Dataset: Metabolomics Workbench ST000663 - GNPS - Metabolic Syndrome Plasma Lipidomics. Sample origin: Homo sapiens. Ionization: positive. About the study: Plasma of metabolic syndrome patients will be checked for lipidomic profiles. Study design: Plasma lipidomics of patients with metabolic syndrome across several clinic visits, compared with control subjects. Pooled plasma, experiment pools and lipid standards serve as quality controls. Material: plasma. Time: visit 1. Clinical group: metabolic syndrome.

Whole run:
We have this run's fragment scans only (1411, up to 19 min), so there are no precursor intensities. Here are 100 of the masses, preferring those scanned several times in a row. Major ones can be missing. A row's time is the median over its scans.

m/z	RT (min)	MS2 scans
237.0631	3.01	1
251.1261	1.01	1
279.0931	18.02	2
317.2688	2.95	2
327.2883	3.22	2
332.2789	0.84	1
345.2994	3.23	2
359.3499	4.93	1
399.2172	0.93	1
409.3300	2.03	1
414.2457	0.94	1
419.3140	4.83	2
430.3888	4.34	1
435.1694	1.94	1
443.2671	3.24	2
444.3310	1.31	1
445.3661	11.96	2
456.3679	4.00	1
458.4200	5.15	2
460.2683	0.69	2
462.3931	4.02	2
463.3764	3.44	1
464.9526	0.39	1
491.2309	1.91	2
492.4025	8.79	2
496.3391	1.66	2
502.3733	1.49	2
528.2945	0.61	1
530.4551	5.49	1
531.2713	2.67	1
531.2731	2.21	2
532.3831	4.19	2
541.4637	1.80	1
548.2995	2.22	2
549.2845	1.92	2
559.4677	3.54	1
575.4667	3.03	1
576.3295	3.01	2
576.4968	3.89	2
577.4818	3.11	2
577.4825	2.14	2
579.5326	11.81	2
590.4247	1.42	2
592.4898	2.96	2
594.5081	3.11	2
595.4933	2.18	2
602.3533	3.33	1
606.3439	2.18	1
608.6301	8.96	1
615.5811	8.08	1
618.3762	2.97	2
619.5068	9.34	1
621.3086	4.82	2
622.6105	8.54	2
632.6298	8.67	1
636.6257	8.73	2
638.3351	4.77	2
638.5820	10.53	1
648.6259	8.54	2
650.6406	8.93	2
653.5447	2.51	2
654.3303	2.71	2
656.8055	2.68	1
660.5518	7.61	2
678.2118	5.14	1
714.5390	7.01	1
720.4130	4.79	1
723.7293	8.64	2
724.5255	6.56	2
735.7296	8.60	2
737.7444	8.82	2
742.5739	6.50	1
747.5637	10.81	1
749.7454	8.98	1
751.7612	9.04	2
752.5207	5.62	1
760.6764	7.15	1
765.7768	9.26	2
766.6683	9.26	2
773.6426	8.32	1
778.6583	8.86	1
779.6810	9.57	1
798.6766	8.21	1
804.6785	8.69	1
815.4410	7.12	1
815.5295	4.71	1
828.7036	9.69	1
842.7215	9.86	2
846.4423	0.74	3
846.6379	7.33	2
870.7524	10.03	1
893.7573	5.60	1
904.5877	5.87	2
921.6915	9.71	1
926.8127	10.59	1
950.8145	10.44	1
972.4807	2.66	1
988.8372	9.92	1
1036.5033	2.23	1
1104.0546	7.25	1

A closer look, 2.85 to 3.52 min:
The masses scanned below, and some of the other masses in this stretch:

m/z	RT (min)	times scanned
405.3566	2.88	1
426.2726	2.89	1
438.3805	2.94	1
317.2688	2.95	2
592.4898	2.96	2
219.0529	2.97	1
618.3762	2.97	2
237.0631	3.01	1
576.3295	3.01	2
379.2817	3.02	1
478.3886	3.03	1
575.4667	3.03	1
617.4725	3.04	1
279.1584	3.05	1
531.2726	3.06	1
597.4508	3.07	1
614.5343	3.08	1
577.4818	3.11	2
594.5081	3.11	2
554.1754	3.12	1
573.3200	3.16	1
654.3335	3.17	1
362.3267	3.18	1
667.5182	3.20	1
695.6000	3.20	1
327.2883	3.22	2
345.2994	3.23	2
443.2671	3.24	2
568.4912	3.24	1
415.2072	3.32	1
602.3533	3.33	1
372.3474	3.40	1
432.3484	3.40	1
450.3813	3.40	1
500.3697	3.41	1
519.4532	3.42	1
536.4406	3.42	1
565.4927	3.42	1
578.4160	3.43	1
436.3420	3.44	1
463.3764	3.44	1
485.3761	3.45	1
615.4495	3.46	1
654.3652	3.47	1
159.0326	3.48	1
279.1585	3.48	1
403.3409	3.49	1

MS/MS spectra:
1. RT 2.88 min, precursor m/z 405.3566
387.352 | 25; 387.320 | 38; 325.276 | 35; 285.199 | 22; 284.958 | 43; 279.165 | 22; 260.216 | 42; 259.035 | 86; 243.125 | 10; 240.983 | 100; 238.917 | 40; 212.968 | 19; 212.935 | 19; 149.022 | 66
Tentative composition C23H49O5+. This ion alone may not settle the call.

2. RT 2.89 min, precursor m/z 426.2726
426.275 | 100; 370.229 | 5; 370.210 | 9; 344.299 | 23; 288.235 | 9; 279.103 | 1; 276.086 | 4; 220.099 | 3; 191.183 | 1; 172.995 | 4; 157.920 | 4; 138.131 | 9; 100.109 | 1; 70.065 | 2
Neutral losses: C4H8 to 370.210. By mass alone: 70.065 C4H8N+.

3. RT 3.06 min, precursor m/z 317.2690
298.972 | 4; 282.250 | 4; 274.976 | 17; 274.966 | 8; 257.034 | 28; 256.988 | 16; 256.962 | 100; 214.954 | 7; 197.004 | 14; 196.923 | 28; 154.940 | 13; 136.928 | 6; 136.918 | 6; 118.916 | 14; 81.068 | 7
The ion is C18H37O4+. This scan alone may not settle the call. Much of the strong signal is not assigned to this ion.

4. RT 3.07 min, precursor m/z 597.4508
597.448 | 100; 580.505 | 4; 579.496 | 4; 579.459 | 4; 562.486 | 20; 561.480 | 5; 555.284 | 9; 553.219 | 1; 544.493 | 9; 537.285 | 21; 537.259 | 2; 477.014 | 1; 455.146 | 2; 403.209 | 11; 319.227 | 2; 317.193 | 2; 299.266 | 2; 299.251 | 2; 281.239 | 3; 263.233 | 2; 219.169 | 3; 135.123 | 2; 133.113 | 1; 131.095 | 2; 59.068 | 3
Tentative composition C36H62NaO5+. This ion alone may not settle the call.

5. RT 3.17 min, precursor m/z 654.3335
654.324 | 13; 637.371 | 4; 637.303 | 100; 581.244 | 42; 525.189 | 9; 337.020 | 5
Tentative composition C33H54NO8P2+. Estimated probability 0.78.
Peak assignments:
m/z 581.244 C29H43O8P2+ loss of C4H11N
m/z 637.303 C33H51O8P2+ loss of NH3

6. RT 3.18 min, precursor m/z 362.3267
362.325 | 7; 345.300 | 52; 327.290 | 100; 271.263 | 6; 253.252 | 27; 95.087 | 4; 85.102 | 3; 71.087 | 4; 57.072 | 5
Likely the lipid MG 17:0 (C20H40O4, [M+NH4]+). Estimated probability 0.83.
Peak assignments:
m/z 95.087 C7H11+
m/z 253.252 C17H33O+
m/z 271.263 C17H35O2+ loss of C3H9NO2
m/z 327.290 C20H39O3+ loss of H2O + NH3
m/z 345.300 C20H41O4+ loss of NH3
m/z 362.325 C20H44NO4+ precursor

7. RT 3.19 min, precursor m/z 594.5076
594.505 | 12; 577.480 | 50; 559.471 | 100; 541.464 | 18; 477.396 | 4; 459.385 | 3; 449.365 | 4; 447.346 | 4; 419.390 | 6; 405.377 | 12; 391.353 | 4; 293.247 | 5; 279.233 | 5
C36H68NO5+; most likely C36H64O5 as [M+NH4]+. No structure assigned. Estimated probability 0.86.
Peak assignments:
m/z 279.233 C18H31O2+
m/z 293.247 C19H33O2+
m/z 419.390 C28H51O2+ loss of C8H17NO3
m/z 541.464 C36H61O3+ loss of 2 H2O + NH3
m/z 559.471 C36H63O4+ loss of H2O + NH3
m/z 577.480 C36H65O5+ loss of NH3
m/z 594.505 C36H68NO5+ precursor

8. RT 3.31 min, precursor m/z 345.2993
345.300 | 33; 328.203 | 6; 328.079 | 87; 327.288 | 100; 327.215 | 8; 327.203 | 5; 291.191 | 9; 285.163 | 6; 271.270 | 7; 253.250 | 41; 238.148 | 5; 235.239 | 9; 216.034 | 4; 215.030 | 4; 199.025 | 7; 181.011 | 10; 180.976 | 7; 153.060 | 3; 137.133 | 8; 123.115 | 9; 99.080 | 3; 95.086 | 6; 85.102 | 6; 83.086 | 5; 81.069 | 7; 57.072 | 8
Appears at about the same time as scan 6, and together they fit one molecule, C20H40O4, as [M+NH4]+ there and [M+H]+ here. So this ion is probably C20H41O4+.

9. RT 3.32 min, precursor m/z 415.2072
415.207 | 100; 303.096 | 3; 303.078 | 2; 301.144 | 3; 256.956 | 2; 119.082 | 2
The ion is C22H32NaO6+.

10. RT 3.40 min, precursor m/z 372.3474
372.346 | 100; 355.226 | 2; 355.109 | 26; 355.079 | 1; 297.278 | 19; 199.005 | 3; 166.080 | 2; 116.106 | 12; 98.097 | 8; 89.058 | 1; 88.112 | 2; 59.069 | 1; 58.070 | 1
C22H46NO3+; most likely C22H45NO3 as [M+H]+. No structure assigned. Estimated probability 0.72. Likely class: Fatty Acyls.
Chance of each structure for C22H45NO3 [M+H]+:
N,N-bis(2-hydroxypropyl)hexadecanamide, CCCCCCCCCCCCCCCC(=O)N(CC(C)O)CC(C)O (0.14)
not listed (0.86)
Peak assignments:
m/z 88.112 C5H14N+
m/z 98.097 C6H12N+
m/z 116.106 C6H14NO+
m/z 297.278 C19H37O2+ loss of C3H9NO
m/z 372.346 C22H46NO3+ precursor

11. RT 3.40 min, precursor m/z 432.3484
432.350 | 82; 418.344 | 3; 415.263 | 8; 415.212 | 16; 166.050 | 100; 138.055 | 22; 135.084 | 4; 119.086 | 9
Tentative composition C27H46NO3+. Estimated probability 0.53.
Peak assignments:
m/z 119.086 C9H11+
m/z 138.055 C7H8NO2+
m/z 166.050 C8H8NO3+
m/z 432.350 C27H46NO3+ precursor

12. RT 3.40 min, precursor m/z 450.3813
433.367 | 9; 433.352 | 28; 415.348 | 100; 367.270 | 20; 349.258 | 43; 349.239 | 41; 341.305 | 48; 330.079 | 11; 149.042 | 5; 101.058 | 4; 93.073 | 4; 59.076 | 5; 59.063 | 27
Tentative composition C24H52NO6+. This scan alone may not settle the call.

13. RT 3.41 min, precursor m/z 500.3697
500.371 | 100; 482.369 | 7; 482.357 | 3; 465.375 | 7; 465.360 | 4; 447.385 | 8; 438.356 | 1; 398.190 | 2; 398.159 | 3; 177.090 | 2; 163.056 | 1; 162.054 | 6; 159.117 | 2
The ion is C29H51NNaO4+. This ion alone may not settle the call.

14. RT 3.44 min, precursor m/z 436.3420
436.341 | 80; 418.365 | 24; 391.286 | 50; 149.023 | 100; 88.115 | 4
Tentative composition C26H46NO4+. Estimated probability 0.64. Likely class: Benzene and substituted derivatives.
Peak assignments:
m/z 149.023 C8H5O3+
m/z 391.286 C24H39O4+ loss of C2H7N
m/z 436.341 C26H46NO4+ precursor

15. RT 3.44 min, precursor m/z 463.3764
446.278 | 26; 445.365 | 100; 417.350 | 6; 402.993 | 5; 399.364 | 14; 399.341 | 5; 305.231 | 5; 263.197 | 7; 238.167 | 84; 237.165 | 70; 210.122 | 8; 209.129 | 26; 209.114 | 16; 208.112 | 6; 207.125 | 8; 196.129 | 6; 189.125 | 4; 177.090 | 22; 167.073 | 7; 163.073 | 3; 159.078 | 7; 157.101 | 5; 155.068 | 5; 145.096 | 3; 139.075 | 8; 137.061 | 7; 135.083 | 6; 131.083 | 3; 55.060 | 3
Tentative composition C29H51O4+. This scan alone may not settle the call.

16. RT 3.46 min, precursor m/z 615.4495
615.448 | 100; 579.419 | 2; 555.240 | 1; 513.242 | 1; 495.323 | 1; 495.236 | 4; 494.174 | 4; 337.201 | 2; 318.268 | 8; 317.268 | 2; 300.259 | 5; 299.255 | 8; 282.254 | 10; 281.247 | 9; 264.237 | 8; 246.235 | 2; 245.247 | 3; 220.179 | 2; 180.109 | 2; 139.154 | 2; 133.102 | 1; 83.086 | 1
By mass alone: 133.102 C10H13+, 83.086 C6H11+.

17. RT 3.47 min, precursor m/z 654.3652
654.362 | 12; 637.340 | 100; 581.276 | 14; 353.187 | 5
Neutral losses: NH3 to 637.340. Tentative formulas, best first: C34H56NO9S+ 0.42.

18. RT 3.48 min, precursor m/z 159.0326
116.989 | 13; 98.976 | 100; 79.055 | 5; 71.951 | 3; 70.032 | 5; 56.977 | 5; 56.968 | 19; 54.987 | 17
Likely inorganic or metal-containing ion. Estimated probability 0.80.

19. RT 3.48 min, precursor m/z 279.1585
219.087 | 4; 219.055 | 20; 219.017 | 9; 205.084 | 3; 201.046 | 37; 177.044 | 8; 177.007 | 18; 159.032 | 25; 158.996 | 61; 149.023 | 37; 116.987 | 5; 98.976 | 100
Likely calcium adduct ion: CaC10H27N2O4+. Estimated probability 0.73.

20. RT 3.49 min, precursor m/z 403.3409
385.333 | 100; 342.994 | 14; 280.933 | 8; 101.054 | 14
C23H47O5+; most likely C23H46O5 as [M+H]+. No structure assigned. Estimated probability 0.90. Likely class: Fatty Acyls. This scan alone may not settle the call.
Chance of each structure for C23H46O5 [M+H]+:
[3-hydroxy-2,2-bis(hydroxymethyl)propyl] octadecanoate, CCCCCCCCCCCCCCCCCC(=O)OCC(CO)(CO)CO (0.18)
CC(CCC(C(=O)OCC(CO)(CO)CO)C(C)CC(C)(C)C)CC(C)(C)C (0.05)
not listed (0.77)
Peak assignments:
m/z 385.333 C23H45O4+ loss of H2O

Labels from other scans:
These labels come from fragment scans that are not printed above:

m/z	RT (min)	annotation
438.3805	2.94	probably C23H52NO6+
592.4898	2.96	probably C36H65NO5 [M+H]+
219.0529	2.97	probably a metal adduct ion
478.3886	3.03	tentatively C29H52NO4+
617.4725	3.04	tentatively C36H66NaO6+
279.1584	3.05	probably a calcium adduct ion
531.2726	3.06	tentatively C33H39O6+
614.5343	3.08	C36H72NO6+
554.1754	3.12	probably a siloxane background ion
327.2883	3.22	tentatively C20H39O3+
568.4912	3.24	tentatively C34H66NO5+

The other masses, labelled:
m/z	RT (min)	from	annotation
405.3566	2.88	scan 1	tentatively C23H49O5+
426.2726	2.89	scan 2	unknown
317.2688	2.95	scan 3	probably C18H37O4+ (the spectrum may be mixed)
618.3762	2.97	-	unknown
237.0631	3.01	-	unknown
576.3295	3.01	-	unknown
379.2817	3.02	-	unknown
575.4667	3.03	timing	probably [M+H-NH3]+ of the molecule that gives 592.4898 (C36H65NO5)
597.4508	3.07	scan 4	tentatively C36H62NaO5+
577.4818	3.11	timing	probably [M+H]+ of the molecule that gives 594.5081 (C36H64O5)
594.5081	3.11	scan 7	probably C36H64O5 [M+NH4]+
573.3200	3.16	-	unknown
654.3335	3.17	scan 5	tentatively C33H54NO8P2+
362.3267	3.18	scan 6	likely MG 17:0, C20H40O4 [M+NH4]+
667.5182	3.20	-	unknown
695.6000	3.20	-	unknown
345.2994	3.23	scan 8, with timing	probably [M+H]+ of the molecule that gives 362.3267 (likely MG 17:0)
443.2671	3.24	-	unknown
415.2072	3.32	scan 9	probably C22H32NaO6+
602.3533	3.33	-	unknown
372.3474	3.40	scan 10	probably C22H45NO3 [M+H]+
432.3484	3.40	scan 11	tentatively C27H46NO3+
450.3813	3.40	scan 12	tentatively C24H52NO6+
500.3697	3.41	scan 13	probably C29H51NNaO4+
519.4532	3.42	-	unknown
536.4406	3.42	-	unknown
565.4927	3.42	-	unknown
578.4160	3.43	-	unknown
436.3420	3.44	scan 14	tentatively C26H46NO4+
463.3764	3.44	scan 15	tentatively C29H51O4+
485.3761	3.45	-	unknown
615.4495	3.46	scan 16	unknown
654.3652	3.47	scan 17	unknown
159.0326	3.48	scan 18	probably an inorganic or metal-containing ion
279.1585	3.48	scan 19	probably a calcium adduct ion
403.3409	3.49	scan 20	probably C23H46O5 [M+H]+

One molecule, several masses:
- At 2.96 min, 2 masses probably come from one molecule, C36H65NO5: 592.4898 [M+H]+ and 575.4667 [M+H-NH3]+.
- At 3.11 min, 2 masses probably come from one molecule, C36H64O5: 594.5081 [M+NH4]+ and 577.4818 [M+H]+.
- At 3.18 min, 2 masses probably come from one molecule, likely MG 17:0 (C20H40O4): 362.3267 [M+NH4]+ and 345.2994 [M+H]+.